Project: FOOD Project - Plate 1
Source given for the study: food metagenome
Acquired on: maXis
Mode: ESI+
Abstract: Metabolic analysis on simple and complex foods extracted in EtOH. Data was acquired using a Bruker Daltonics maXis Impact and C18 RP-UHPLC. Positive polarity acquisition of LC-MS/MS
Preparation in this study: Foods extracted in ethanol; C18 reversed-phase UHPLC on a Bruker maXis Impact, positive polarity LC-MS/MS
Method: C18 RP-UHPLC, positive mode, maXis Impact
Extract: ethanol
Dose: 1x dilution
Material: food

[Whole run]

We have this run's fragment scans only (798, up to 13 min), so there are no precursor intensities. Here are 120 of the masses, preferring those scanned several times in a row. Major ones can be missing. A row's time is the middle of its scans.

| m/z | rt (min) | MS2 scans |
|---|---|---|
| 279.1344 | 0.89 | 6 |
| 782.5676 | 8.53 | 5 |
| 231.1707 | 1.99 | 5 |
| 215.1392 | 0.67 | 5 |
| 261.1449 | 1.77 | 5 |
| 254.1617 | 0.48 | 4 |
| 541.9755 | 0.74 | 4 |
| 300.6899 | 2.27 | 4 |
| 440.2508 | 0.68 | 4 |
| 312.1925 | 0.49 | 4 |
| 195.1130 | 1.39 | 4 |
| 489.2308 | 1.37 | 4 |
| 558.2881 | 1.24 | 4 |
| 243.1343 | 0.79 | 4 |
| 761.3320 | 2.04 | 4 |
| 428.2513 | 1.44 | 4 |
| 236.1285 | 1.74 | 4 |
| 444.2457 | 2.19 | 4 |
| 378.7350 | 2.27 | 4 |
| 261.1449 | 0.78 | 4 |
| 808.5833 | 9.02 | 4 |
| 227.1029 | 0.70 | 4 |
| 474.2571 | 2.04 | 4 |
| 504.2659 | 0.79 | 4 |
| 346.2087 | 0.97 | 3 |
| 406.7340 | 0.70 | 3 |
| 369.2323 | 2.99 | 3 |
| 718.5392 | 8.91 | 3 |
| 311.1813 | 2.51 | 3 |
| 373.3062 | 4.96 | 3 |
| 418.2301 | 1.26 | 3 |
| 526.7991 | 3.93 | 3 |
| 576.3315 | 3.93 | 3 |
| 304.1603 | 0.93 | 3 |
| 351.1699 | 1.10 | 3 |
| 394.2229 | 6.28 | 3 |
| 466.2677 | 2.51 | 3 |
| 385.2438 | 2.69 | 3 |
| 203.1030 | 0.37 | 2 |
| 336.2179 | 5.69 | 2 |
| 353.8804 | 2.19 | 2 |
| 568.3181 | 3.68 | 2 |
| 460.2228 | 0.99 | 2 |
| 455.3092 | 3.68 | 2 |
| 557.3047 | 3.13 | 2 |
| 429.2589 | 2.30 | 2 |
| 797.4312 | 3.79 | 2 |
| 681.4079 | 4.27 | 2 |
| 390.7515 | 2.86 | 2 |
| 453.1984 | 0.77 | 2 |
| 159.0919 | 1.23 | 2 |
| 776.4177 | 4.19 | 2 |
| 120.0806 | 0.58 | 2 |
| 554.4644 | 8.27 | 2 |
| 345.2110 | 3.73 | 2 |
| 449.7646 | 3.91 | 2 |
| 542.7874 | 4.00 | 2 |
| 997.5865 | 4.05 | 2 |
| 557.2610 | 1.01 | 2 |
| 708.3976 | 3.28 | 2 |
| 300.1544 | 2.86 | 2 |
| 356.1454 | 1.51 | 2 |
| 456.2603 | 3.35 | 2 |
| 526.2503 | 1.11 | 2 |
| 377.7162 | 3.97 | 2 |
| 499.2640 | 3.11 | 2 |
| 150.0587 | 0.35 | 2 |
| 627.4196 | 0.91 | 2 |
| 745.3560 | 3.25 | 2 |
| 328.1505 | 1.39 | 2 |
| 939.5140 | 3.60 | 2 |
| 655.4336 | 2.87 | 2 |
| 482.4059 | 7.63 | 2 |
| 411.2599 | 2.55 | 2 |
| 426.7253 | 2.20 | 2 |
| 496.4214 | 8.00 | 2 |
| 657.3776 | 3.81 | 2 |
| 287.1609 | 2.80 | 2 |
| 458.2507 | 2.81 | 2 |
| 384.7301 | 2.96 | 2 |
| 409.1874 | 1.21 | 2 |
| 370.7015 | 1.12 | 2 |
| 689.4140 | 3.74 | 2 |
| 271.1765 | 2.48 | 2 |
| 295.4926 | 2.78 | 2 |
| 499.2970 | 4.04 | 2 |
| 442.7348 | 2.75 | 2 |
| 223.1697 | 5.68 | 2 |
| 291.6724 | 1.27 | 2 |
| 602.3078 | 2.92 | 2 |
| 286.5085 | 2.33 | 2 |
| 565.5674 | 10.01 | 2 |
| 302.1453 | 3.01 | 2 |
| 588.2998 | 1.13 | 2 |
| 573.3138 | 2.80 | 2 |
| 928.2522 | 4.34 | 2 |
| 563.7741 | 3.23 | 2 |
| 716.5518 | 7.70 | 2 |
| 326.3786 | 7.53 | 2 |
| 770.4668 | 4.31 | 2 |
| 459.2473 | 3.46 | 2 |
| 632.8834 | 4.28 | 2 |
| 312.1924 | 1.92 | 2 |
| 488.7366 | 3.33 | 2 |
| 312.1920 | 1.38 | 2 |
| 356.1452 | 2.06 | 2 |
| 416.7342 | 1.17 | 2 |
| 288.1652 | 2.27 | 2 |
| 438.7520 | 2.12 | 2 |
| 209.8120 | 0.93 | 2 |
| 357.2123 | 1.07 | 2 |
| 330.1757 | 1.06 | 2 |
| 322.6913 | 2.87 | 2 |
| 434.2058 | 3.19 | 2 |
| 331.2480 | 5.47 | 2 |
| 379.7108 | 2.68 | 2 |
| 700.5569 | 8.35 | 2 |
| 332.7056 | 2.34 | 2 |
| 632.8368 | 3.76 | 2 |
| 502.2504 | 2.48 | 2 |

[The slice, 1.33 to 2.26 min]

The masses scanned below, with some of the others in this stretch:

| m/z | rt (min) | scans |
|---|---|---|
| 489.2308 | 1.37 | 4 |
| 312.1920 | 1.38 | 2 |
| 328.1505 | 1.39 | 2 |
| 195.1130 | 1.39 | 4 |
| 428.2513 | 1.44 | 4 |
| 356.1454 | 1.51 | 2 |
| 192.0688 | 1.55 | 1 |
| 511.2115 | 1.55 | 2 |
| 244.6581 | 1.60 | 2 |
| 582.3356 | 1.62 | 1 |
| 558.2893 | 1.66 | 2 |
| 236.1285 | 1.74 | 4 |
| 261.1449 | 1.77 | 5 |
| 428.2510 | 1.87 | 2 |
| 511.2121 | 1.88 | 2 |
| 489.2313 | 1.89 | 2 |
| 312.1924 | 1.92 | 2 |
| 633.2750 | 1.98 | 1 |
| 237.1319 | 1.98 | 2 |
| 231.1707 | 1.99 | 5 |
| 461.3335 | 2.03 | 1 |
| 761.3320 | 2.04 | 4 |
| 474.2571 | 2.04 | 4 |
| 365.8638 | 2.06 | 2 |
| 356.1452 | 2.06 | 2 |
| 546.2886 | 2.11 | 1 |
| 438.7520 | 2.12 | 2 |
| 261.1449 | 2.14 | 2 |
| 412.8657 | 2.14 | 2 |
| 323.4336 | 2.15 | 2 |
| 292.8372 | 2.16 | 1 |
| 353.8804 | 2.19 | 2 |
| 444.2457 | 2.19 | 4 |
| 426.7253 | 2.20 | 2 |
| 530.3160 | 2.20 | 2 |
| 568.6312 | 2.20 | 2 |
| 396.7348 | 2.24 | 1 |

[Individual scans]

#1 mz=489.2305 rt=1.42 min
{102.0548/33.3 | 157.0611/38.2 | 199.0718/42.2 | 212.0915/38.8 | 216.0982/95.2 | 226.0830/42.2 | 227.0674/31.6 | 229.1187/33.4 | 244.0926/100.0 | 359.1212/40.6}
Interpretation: Tentatively CCC(C)C(NC(=O)C(CC(N)=O)NC(=O)C(CCC(=O)O)NC(=O)C(N)CC(N)=O)C(=O)O or a related isomer (C19H32N6O9, [M+H]+). (p = 0.52).
Structure candidates for C19H32N6O9 [M+H]+, most likely first: CCC(C)C(NC(=O)C(CC(N)=O)NC(=O)C(CCC(=O)O)NC(=O)C(N)CC(N)=O)C(=O)O: 0.25; CC(C)CC(NC(=O)C(CC(N)=O)NC(=O)C(CCC(=O)O)NC(=O)C(N)CC(N)=O)C(=O)O (in silico): 0.08; something else: 0.67
Peak assignments: 244.0926 = C9H14N3O5+; 229.1187 = C10H17N2O4+; 227.0674 = C10H7N6O+; 226.0830 = C9H12N3O4+; 216.0982 = C8H14N3O4+; 212.0915 = C10H14NO4+; 199.0718 = C8H11N2O4+; 157.0611 = C6H9N2O3+; 102.0548 = C4H8NO2+

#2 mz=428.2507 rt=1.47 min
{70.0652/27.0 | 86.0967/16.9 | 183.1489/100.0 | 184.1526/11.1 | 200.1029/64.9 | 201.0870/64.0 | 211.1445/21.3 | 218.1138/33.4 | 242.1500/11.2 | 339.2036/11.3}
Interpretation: Tentatively CC(C)CC(NC(=O)C1CCCN1)C(=O)NC(CCC(N)=O)C(=O)NC(C)C(=O)O or a related isomer (C19H33N5O6, [M+H]+). (p = 0.53).
Structure candidates for C19H33N5O6 [M+H]+, most likely first: CC(C)CC(NC(=O)C1CCCN1)C(=O)NC(CCC(N)=O)C(=O)NC(C)C(=O)O: 0.32; CCC(C)C(NC(=O)C1CCCN1)C(=O)NC(CCC(N)=O)C(=O)NC(C)C(=O)O: 0.25; something else: 0.43
Peak assignments: 339.2036 = C16H27N4O4+ (C3H7NO2 lost); 242.1500 = C11H20N3O3+; 218.1138 = C8H16N3O4+; 211.1445 = C11H19N2O2+; 201.0870 = C8H13N2O4+; 200.1029 = C8H14N3O3+; 183.1489 = C10H19N2O+; 86.0967 = C5H12N+; 70.0652 = C4H8N+

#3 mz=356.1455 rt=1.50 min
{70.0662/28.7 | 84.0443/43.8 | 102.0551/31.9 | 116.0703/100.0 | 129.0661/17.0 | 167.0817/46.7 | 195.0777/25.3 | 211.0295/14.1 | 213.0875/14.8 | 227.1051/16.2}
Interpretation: C15H22N3O7+; most likely C15H21N3O7 as [M+H]+. No structure assigned. (p = 0.70).
Structure candidates, most likely first: Glu-Glu-Pro, NC(CCC(=O)O)C(=O)NC(CCC(=O)O)C(=O)N1CCCC1C(=O)O as [M+H-H2O]+: 0.18; O=C(O)CCC(NC(=O)C1CCC(=O)N1)C(=O)N1CCCC1C(=O)O as [M+H]+ (in silico): 0.13; something else: 0.69
Peak assignments: 227.1051 = C13H13N3O+•; 213.0875 = C9H13N2O4+; 167.0817 = C8H11N2O2+; 129.0661 = C5H9N2O2+; 116.0703 = C5H10NO2+; 102.0551 = C4H8NO2+; 84.0443 = C4H6NO+

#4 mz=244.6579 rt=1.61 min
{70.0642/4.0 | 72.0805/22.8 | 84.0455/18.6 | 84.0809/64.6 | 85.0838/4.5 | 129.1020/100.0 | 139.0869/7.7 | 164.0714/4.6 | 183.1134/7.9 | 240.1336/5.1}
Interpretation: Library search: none. No formula scored well.

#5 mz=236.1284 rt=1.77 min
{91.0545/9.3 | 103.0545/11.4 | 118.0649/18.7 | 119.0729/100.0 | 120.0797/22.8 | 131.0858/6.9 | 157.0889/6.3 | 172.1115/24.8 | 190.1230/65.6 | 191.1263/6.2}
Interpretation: C13H18NO3+; most likely C13H17NO3 as [M+H]+. No structure assigned. (p = 0.95). Class: Carboxylic acids and derivatives.
Structure candidates for C13H17NO3 [M+H]+, most likely first: CC(=O)C(C)NC(Cc1ccccc1)C(=O)O (in silico): 0.19; something else: 0.81
Peak assignments: 190.1230 = C12H16NO+ (CH2O2 lost); 172.1115 = C12H14N+ (CH2O2 + H2O lost); 131.0858 = C10H11+; 119.0729 = C8H9N+•; 118.0649 = C8H8N+; 103.0545 = C8H7+; 91.0545 = C7H7+

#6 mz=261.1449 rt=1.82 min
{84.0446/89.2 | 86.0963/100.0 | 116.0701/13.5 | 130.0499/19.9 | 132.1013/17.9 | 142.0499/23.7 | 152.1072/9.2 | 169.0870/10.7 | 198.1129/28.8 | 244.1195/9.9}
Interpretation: Level 3: C11H20N2O5 | [M+H]+ | gamma-Glutamylleucine or isomer | CC(C)CC(NC(=O)CCC(N)C(=O)O)C(=O)O.
Peak assignments: 198.1129 = C10H16NO3+ (CH5NO2 lost); 152.1072 = C9H14NO+; 142.0499 = C6H8NO3+; 132.1013 = C6H14NO2+; 130.0499 = C5H8NO3+; 86.0963 = C5H12N+; 84.0446 = C4H6NO+

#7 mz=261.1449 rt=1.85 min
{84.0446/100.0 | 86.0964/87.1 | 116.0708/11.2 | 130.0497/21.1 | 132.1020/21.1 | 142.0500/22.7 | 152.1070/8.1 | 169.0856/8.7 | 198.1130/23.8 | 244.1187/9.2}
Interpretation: [M+H]+ of C11H20N2O5. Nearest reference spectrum gamma-Glutamylleucine, CC(C)CC(NC(=O)CCC(N)C(=O)O)C(=O)O; the fit is partial, so an isomer is as likely. (Carboxylic acids and derivatives).
Peak assignments: 198.1130 = C10H16NO3+ (CH5NO2 lost); 152.1070 = C9H14NO+; 142.0500 = C6H8NO3+; 132.1020 = C6H14NO2+; 130.0497 = C5H8NO3+; 86.0964 = C5H12N+; 84.0446 = C4H6NO+

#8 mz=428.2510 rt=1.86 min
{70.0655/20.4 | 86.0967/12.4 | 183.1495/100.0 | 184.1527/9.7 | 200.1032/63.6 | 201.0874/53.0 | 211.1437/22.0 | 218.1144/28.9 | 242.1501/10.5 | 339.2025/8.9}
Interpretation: Tentatively CC(C)CC(NC(=O)C1CCCN1)C(=O)NC(CCC(N)=O)C(=O)NC(C)C(=O)O or a related isomer (C19H33N5O6, [M+H]+). (p = 0.53). Class: Polypeptides.
Structure candidates for C19H33N5O6 [M+H]+, most likely first: CC(C)CC(NC(=O)C1CCCN1)C(=O)NC(CCC(N)=O)C(=O)NC(C)C(=O)O: 0.32; CCC(C)C(NC(=O)C1CCCN1)C(=O)NC(CCC(N)=O)C(=O)NC(C)C(=O)O: 0.25; something else: 0.43
Peak assignments: 339.2025 = C16H27N4O4+ (C3H7NO2 lost); 242.1501 = C11H20N3O3+; 218.1144 = C8H16N3O4+; 211.1437 = C11H19N2O2+; 201.0874 = C8H13N2O4+; 200.1032 = C8H14N3O3+; 183.1495 = C10H19N2O+; 86.0967 = C5H12N+; 70.0655 = C4H8N+

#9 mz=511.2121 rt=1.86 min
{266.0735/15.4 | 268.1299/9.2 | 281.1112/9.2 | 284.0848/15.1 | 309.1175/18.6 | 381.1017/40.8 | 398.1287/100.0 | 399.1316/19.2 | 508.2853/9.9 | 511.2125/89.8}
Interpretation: Tentatively CCC(C)C(NC(=O)C(CC(N)=O)NC(=O)C(CCC(=O)O)NC(=O)C(N)CC(N)=O)C(=O)O or a related isomer (C19H32N6O9, [M+Na]+). Another ion of the same compound would help confirm this. (p = 0.51).
Peak assignments: 511.2125 = C19H32N6NaO9+ precursor; 398.1287 = C13H21N5NaO8+; 381.1017 = C13H18N4NaO8+; 266.0735 = C6H12N5O7+

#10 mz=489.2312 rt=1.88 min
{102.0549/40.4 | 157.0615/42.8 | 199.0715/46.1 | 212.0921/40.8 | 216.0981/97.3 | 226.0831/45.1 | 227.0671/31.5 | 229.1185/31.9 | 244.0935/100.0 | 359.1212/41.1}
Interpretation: Appears at about the same time as scan 9, and together they fit one molecule, C19H32N6O9, as [M+Na]+ there and [M+H]+ here. Tentatively CCC(C)C(NC(=O)C(CC(N)=O)NC(=O)C(CCC(=O)O)NC(=O)C(N)CC(N)=O)C(=O)O or a related isomer (C19H32N6O9, [M+H]+). (p = 0.52).
Structure candidates for C19H32N6O9 [M+H]+, most likely first: CCC(C)C(NC(=O)C(CC(N)=O)NC(=O)C(CCC(=O)O)NC(=O)C(N)CC(N)=O)C(=O)O: 0.25; CC(C)CC(NC(=O)C(CC(N)=O)NC(=O)C(CCC(=O)O)NC(=O)C(N)CC(N)=O)C(=O)O (in silico): 0.08; something else: 0.67
Peak assignments: 244.0935 = C9H14N3O5+; 229.1185 = C10H17N2O4+; 226.0831 = C9H12N3O4+; 216.0981 = C8H14N3O4+; 212.0921 = C10H14NO4+; 199.0715 = C8H11N2O4+; 157.0615 = C6H9N2O3+; 102.0549 = C4H8NO2+

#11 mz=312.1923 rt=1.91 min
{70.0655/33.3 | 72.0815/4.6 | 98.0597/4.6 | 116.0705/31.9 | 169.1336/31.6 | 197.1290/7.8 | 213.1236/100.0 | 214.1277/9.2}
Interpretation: [M+H]+ of Val-pro-pro (C15H25N3O4); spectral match. CC(C)C(N)C(=O)N1CCCC1C(=O)N1CCCC1C(=O)O.
Peak assignments: 213.1236 = C10H17N2O3+ (piece *N1CCCC1C(=O)N1CCCC1C(=O)O); 197.1290 = C10H17N2O2+ (piece *C(=O)C1CCCN1C(=O)C(N)C(C)C); 169.1336 = C9H17N2O+ (piece *C1CCCN1C(=O)C(N)C(C)C); 116.0705 = C5H10NO2+ (piece *N1CCCC1C(=O)O); 72.0815 = C4H10N+ valine immonium; 70.0655 = C4H8N+ pyrrolinium (proline/pyrrolidine immonium)

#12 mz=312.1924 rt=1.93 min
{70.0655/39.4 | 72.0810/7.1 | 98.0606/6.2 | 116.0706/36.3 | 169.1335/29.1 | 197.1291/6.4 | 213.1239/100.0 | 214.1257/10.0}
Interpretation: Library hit: Val-pro-pro; C15H25N3O4; [M+H]+; CC(C)C(N)C(=O)N1CCCC1C(=O)N1CCCC1C(=O)O. Class: Polypeptides.
Peak assignments: 213.1239 = C10H17N2O3+ (piece *N1CCCC1C(=O)N1CCCC1C(=O)O); 197.1291 = C10H17N2O2+ (piece *C(=O)C1CCCN1C(=O)C(N)C(C)C); 169.1335 = C9H17N2O+ (piece *C1CCCN1C(=O)C(N)C(C)C); 116.0706 = C5H10NO2+ (piece *N1CCCC1C(=O)O); 72.0810 = C4H10N+ valine immonium; 70.0655 = C4H8N+ pyrrolinium (proline/pyrrolidine immonium)

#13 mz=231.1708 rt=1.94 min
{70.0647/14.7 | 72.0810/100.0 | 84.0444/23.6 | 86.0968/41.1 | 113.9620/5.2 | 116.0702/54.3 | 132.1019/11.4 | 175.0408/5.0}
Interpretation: C11H23N2O3+; most likely C11H22N2O3 as [M+H]+. No structure assigned. (p = 0.98). Class: Carboxylic acids and derivatives.
Peak assignments: 132.1019 = C6H14NO2+ (C5H9NO lost); 116.0702 = C5H10NO2+; 86.0968 = C5H12N+; 84.0444 = C4H6NO+; 72.0810 = C4H10N+; 70.0647 = C4H8N+

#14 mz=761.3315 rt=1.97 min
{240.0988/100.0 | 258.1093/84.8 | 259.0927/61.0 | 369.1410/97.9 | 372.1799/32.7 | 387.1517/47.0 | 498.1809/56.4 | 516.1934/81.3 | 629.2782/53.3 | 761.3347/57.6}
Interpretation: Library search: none. No formula scored well.

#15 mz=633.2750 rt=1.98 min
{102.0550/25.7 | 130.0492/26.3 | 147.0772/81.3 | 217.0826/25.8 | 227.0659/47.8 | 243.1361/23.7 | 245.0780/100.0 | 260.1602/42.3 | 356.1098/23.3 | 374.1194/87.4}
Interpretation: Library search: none. No formula scored well. By mass alone: 102.0550 C4H8NO2+.

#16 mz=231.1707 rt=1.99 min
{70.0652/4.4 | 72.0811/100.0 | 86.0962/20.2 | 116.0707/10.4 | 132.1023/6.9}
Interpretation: Composition C11H23N2O3+; not identified further. (p = 1.00). Class: Carboxylic acids and derivatives.
Peak assignments: 132.1023 = C6H14NO2+ (C5H9NO lost); 116.0707 = C5H10NO2+; 86.0962 = C5H12N+; 72.0811 = C4H10N+; 70.0652 = C4H8N+

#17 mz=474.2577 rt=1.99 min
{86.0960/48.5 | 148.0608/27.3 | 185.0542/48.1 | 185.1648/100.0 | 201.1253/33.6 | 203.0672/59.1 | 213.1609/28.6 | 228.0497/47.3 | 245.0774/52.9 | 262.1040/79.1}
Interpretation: C20H36N5O8+; most likely C20H35N5O8 as [M+H]+. No structure assigned. (p = 0.95).
Peak assignments: 262.1040 = C9H16N3O6+; 245.0774 = C9H13N2O6+; 228.0497 = C9H10NO6+; 213.1609 = C11H21N2O2+; 203.0672 = C7H11N2O5+; 201.1253 = C12H15N3+•; 185.1648 = C10H21N2O+; 185.0542 = C5H7N5O3+•; 148.0608 = C5H10NO4+; 86.0960 = C5H12N+

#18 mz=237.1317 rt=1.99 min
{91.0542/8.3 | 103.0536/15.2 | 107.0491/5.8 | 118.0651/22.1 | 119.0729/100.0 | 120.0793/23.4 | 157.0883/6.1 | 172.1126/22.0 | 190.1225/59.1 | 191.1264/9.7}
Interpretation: Composition C13H18NO3+; not identified further. (p = 0.93) Class: Carboxylic acids and derivatives. The selected precursor is its M+1 isotope peak.

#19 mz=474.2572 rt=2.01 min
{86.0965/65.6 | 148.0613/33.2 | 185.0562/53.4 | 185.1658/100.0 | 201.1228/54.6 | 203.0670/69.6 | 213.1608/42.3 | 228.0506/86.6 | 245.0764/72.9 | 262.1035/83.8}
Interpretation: C20H36N5O8+; most likely C20H35N5O8 as [M+H]+. No structure assigned. (p = 0.95). Class: Polypeptides.
Peak assignments: 262.1035 = C9H16N3O6+; 245.0764 = C9H13N2O6+; 228.0506 = C9H10NO6+; 213.1608 = C11H21N2O2+; 203.0670 = C7H11N2O5+; 201.1228 = C9H17N2O3+; 185.1658 = C10H21N2O+; 185.0562 = C7H9N2O4+; 86.0965 = C5H12N+

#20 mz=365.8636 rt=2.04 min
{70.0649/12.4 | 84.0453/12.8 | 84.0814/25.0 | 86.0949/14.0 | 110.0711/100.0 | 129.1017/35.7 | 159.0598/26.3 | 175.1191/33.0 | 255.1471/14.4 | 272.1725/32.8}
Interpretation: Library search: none. No formula scored well. By mass alone: 110.0711 C5H8N3+, 84.0814 C5H10N+, 70.0649 C4H8N+.

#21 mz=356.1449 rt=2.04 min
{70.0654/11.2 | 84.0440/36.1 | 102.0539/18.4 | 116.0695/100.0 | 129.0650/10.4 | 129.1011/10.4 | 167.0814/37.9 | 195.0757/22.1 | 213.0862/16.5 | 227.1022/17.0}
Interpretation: Composition C15H22N3O7+; not identified further. (p = 0.99).
Structure candidates, most likely first: Glu-Glu-Pro, NC(CCC(=O)O)C(=O)NC(CCC(=O)O)C(=O)N1CCCC1C(=O)O as [M+H-H2O]+: 0.19; O=C(O)CCC(NC(=O)C1CCC(=O)N1)C(=O)N1CCCC1C(=O)O as [M+H]+ (in silico): 0.15; something else: 0.66
Peak assignments: 227.1022 = C10H15N2O4+; 213.0862 = C9H13N2O4+; 195.0757 = C9H11N2O3+; 167.0814 = C8H11N2O2+; 129.0650 = C5H9N2O2+; 84.0440 = C4H6NO+; 70.0654 = C4H8N+

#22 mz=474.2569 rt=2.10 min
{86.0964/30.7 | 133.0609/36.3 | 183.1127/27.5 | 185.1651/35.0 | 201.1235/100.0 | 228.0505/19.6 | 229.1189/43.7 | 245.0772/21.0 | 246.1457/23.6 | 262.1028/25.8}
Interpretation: C20H36N5O8+; most likely C20H35N5O8 as [M+H]+. No structure assigned. (p = 0.95).
Structure candidates for C20H35N5O8 [M+H]+, most likely first: CC(C)CC(NC(=O)C(NC(=O)C(N)CCC(=O)O)C(C)C)C(=O)NC(CC(N)=O)C(=O)O (in silico): 0.11; CCC(C)C(NC(=O)C(NC(=O)C(N)CCC(=O)O)C(C)C)C(=O)NC(CC(N)=O)C(=O)O (in silico): 0.04; something else: 0.85
Peak assignments: 262.1028 = C9H16N3O6+; 246.1457 = C10H20N3O4+; 245.0772 = C9H13N2O6+; 229.1189 = C10H17N2O4+; 228.0505 = C9H10NO6+; 201.1235 = C9H17N2O3+; 185.1651 = C10H21N2O+; 183.1127 = C9H15N2O2+; 133.0609 = C4H9N2O3+; 86.0964 = C5H12N+

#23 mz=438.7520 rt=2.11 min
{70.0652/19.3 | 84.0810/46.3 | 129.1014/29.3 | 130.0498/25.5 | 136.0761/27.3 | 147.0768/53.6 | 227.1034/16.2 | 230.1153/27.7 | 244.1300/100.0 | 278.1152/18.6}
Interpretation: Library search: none. No formula scored well. By mass alone: 147.0768 C5H11N2O3+, 136.0761 C8H10NO+, 130.0498 C5H8NO3+, 84.0810 C5H10N+, 70.0652 C4H8N+.

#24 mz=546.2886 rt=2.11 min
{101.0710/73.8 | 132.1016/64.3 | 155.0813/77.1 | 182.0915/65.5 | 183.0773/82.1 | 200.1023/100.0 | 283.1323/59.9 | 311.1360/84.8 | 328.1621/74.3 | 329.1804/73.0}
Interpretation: Best ion formula, uncertain: C22H40N7O9+. (p = 0.54).
Peak assignments: 329.1804 = C13H29O9+; 328.1621 = C13H22N5O5+; 311.1360 = C13H19N4O5+; 200.1023 = C8H14N3O3+; 183.0773 = C8H11N2O3+; 155.0813 = C7H11N2O2+; 132.1016 = C6H14NO2+; 101.0710 = C4H9N2O+

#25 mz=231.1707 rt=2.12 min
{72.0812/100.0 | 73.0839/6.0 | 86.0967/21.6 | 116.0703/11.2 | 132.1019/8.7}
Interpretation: C11H23N2O3+; most likely C11H22N2O3 as [M+H]+. No structure assigned. (p = 0.99). Class: Carboxylic acids and derivatives.
Peak assignments: 132.1019 = C6H14NO2+ (C5H9NO lost); 116.0703 = C5H10NO2+; 86.0967 = C5H12N+; 72.0812 = C4H10N+

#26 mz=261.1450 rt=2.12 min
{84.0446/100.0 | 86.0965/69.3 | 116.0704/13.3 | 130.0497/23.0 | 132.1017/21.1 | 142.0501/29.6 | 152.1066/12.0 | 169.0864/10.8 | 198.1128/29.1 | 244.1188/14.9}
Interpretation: Level 3: C11H20N2O5 | [M+H]+ | gamma-Glutamylleucine or isomer | CC(C)CC(NC(=O)CCC(N)C(=O)O)C(=O)O. Compound class: Carboxylic acids and derivatives.
Peak assignments: 198.1128 = C10H16NO3+ (CH5NO2 lost); 152.1066 = C9H14NO+; 142.0501 = C6H8NO3+; 132.1017 = C6H14NO2+; 130.0497 = C5H8NO3+; 86.0965 = C5H12N+; 84.0446 = C4H6NO+

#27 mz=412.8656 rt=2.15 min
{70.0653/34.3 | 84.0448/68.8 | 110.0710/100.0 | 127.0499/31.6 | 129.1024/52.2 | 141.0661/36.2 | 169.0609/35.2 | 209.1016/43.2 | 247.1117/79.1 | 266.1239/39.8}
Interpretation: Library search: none. No formula scored well. By mass alone: 169.0609 C7H9N2O3+, 141.0661 C6H9N2O2+, 129.1024 C6H13N2O+, 127.0499 C5H7N2O2+, 110.0710 C5H8N3+, 84.0448 C4H6NO+, 70.0653 C4H8N+.

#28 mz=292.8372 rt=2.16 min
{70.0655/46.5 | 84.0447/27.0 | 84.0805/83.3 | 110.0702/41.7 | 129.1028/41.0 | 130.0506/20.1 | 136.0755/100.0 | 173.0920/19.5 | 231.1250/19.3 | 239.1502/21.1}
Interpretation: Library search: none. No formula scored well. By mass alone: 84.0805 C5H10N+, 84.0447 C4H6NO+, 70.0655 C4H8N+.

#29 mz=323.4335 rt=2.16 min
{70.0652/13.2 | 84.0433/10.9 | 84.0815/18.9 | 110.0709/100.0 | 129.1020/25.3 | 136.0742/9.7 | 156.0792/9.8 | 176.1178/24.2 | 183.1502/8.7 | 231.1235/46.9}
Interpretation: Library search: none. No formula scored well. By mass alone: 110.0709 C5H8N3+, 84.0815 C5H10N+, 70.0652 C4H8N+.

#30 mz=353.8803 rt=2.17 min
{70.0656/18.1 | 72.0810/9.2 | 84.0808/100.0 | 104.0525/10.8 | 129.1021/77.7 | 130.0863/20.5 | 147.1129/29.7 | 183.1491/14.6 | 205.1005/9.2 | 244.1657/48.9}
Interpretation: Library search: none. No formula scored well. By mass alone: 147.1129 C6H15N2O2+, 130.0863 C6H12NO2+, 129.1021 C6H13N2O+, 84.0808 C5H10N+, 72.0810 C4H10N+, 70.0656 C4H8N+.

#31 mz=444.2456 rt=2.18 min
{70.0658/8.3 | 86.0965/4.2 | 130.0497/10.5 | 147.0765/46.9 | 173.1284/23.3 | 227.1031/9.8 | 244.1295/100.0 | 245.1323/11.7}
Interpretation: C19H34N5O7+; most likely C19H33N5O7 as [M+H]+. No structure assigned. (p = 1.00).
Structure candidates for C19H33N5O7 [M+H]+, most likely first: CCC(C)C(NC(=O)C(N)CO)C(=O)N1CCCC1C(=O)NC(CCC(N)=O)C(=O)O (in silico): 0.13; CC(C)CC(NC(=O)C(N)CO)C(=O)N1CCCC1C(=O)NC(CCC(N)=O)C(=O)O (in silico): 0.06; something else: 0.81
Peak assignments: 244.1295 = C10H18N3O4+; 227.1031 = C10H15N2O4+; 173.1284 = C8H17N2O2+; 147.0765 = C5H11N2O3+; 130.0497 = C5H8NO3+; 86.0965 = C5H12N+; 70.0658 = C4H8N+

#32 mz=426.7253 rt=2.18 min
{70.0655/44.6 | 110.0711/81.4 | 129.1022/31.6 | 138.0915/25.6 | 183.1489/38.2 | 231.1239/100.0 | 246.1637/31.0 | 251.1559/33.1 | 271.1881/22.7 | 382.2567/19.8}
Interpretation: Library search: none. No formula scored well. By mass alone: 138.0915 C8H12NO+, 129.1022 C6H13N2O+, 110.0711 C5H8N3+, 70.0655 C4H8N+.

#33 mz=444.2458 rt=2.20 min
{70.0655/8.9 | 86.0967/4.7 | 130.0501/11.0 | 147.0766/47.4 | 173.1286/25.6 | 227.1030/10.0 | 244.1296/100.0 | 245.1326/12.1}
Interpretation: C19H34N5O7+; most likely C19H33N5O7 as [M+H]+. No structure assigned. (p = 1.00).
Structure candidates for C19H33N5O7 [M+H]+, most likely first: CCC(C)C(NC(=O)C(N)CO)C(=O)N1CCCC1C(=O)NC(CCC(N)=O)C(=O)O (in silico): 0.13; CC(C)CC(NC(=O)C(N)CO)C(=O)N1CCCC1C(=O)NC(CCC(N)=O)C(=O)O (in silico): 0.06; something else: 0.81
Peak assignments: 244.1296 = C10H18N3O4+; 227.1030 = C10H15N2O4+; 173.1286 = C8H17N2O2+; 147.0766 = C5H11N2O3+; 130.0501 = C5H8NO3+; 86.0967 = C5H12N+; 70.0655 = C4H8N+

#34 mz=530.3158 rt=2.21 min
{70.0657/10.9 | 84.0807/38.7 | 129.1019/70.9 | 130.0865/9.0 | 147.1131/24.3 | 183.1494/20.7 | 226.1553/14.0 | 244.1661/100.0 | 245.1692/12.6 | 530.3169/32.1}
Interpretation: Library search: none. No formula scored well. By mass alone: 147.1131 C6H15N2O2+, 130.0865 C6H12NO2+, 84.0807 C5H10N+, 70.0657 C4H8N+.

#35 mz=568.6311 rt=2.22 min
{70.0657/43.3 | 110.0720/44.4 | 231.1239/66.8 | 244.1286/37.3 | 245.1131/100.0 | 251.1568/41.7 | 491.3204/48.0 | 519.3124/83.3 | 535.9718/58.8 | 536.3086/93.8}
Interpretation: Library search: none. No formula scored well. By mass alone: 70.0657 C4H8N+.

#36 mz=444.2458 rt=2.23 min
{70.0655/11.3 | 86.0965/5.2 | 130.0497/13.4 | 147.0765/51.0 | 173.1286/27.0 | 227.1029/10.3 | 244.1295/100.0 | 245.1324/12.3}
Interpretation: C19H34N5O7+; most likely C19H33N5O7 as [M+H]+. No structure assigned. (p = 1.00).
Structure candidates for C19H33N5O7 [M+H]+, most likely first: CCC(C)C(NC(=O)C(N)CO)C(=O)N1CCCC1C(=O)NC(CCC(N)=O)C(=O)O (in silico): 0.13; CC(C)CC(NC(=O)C(N)CO)C(=O)N1CCCC1C(=O)NC(CCC(N)=O)C(=O)O (in silico): 0.06; something else: 0.81
Peak assignments: 244.1295 = C10H18N3O4+; 227.1029 = C10H15N2O4+; 173.1286 = C8H17N2O2+; 147.0765 = C5H11N2O3+; 130.0497 = C5H8NO3+; 86.0965 = C5H12N+; 70.0655 = C4H8N+

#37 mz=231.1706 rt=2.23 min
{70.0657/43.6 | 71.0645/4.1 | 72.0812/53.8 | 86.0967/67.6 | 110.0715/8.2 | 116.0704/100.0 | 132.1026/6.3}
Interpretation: C11H23N2O3+; most likely C11H22N2O3 as [M+H]+. No structure assigned. (p = 0.98). Class: Carboxylic acids and derivatives.
Peak assignments: 132.1026 = C6H14NO2+ (C5H9NO lost); 116.0704 = C5H10NO2+; 86.0967 = C5H12N+; 72.0812 = C4H10N+; 70.0657 = C4H8N+

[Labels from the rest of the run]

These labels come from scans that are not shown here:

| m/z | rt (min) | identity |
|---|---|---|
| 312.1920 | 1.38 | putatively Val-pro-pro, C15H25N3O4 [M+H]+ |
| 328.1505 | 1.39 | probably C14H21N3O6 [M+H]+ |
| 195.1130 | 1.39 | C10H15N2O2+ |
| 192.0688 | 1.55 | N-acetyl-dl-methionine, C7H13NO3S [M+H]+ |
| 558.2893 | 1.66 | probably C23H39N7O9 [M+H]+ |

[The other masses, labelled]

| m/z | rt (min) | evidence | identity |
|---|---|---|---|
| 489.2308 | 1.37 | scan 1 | tentatively CCC(C)C(NC(=O)C(CC(N)=O)NC(=O)C(CCC(=O)O)NC(=O)C(N)CC(N)=O)C(=O)O or an isomer, C19H32N6O9 [M+H]+ |
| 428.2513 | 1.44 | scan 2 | tentatively CC(C)CC(NC(=O)C1CCCN1)C(=O)NC(CCC(N)=O)C(=O)NC(C)C(=O)O or an isomer, C19H33N5O6 [M+H]+ |
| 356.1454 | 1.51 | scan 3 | probably C15H21N3O7 [M+H]+ |
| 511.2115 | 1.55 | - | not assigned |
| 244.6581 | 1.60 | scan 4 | not assigned |
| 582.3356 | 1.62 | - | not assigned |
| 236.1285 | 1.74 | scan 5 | probably C13H17NO3 [M+H]+ |
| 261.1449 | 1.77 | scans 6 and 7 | tentatively gamma-Glutamylleucine or an isomer, C11H20N2O5 [M+H]+ |
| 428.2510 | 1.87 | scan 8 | tentatively CC(C)CC(NC(=O)C1CCCN1)C(=O)NC(CCC(N)=O)C(=O)NC(C)C(=O)O or an isomer, C19H33N5O6 [M+H]+ |
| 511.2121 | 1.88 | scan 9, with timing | probably [M+Na]+ of the molecule that gives 489.2313 (C19H32N6O9) |
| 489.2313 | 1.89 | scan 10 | tentatively CCC(C)C(NC(=O)C(CC(N)=O)NC(=O)C(CCC(=O)O)NC(=O)C(N)CC(N)=O)C(=O)O or an isomer, C19H32N6O9 [M+H]+ |
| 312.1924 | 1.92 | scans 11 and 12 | putatively Val-pro-pro, C15H25N3O4 [M+H]+ |
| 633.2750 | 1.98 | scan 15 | not assigned |
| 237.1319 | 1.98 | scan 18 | perhaps an isotope peak of C13H18NO3+ |
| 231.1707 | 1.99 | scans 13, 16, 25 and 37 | probably C11H22N2O3 [M+H]+ |
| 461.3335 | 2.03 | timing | probably [2M+H]+ of the molecule that gives 231.1707 (C11H22N2O3) |
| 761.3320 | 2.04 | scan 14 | not assigned |
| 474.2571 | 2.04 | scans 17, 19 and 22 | probably C20H35N5O8 [M+H]+ |
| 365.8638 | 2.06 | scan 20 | not assigned |
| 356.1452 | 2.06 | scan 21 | C15H22N3O7+ |
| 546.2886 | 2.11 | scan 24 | tentatively C22H40N7O9+ |
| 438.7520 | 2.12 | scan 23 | not assigned |
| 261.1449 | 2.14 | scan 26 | tentatively gamma-Glutamylleucine or an isomer, C11H20N2O5 [M+H]+ |
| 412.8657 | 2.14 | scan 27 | not assigned |
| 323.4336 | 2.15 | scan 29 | not assigned |
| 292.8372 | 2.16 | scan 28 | not assigned |
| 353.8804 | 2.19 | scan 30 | not assigned |
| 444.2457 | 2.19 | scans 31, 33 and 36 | probably C19H33N5O7 [M+H]+ |
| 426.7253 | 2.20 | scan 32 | not assigned |
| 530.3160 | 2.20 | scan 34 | not assigned |
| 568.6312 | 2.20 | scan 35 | not assigned |
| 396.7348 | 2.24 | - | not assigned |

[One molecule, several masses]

- At 1.89 min, 2 masses probably come from one molecule, tentatively CCC(C)C(NC(=O)C(CC(N)=O)NC(=O)C(CCC(=O)O)NC(=O)C(N)CC(N)=O)C(=O)O or an isomer (C19H32N6O9): 489.2313 [M+H]+ and 511.2121 [M+Na]+.
- At 1.99 min, 2 masses probably come from one molecule, C11H22N2O3: 231.1707 [M+H]+ and 461.3335 [2M+H]+.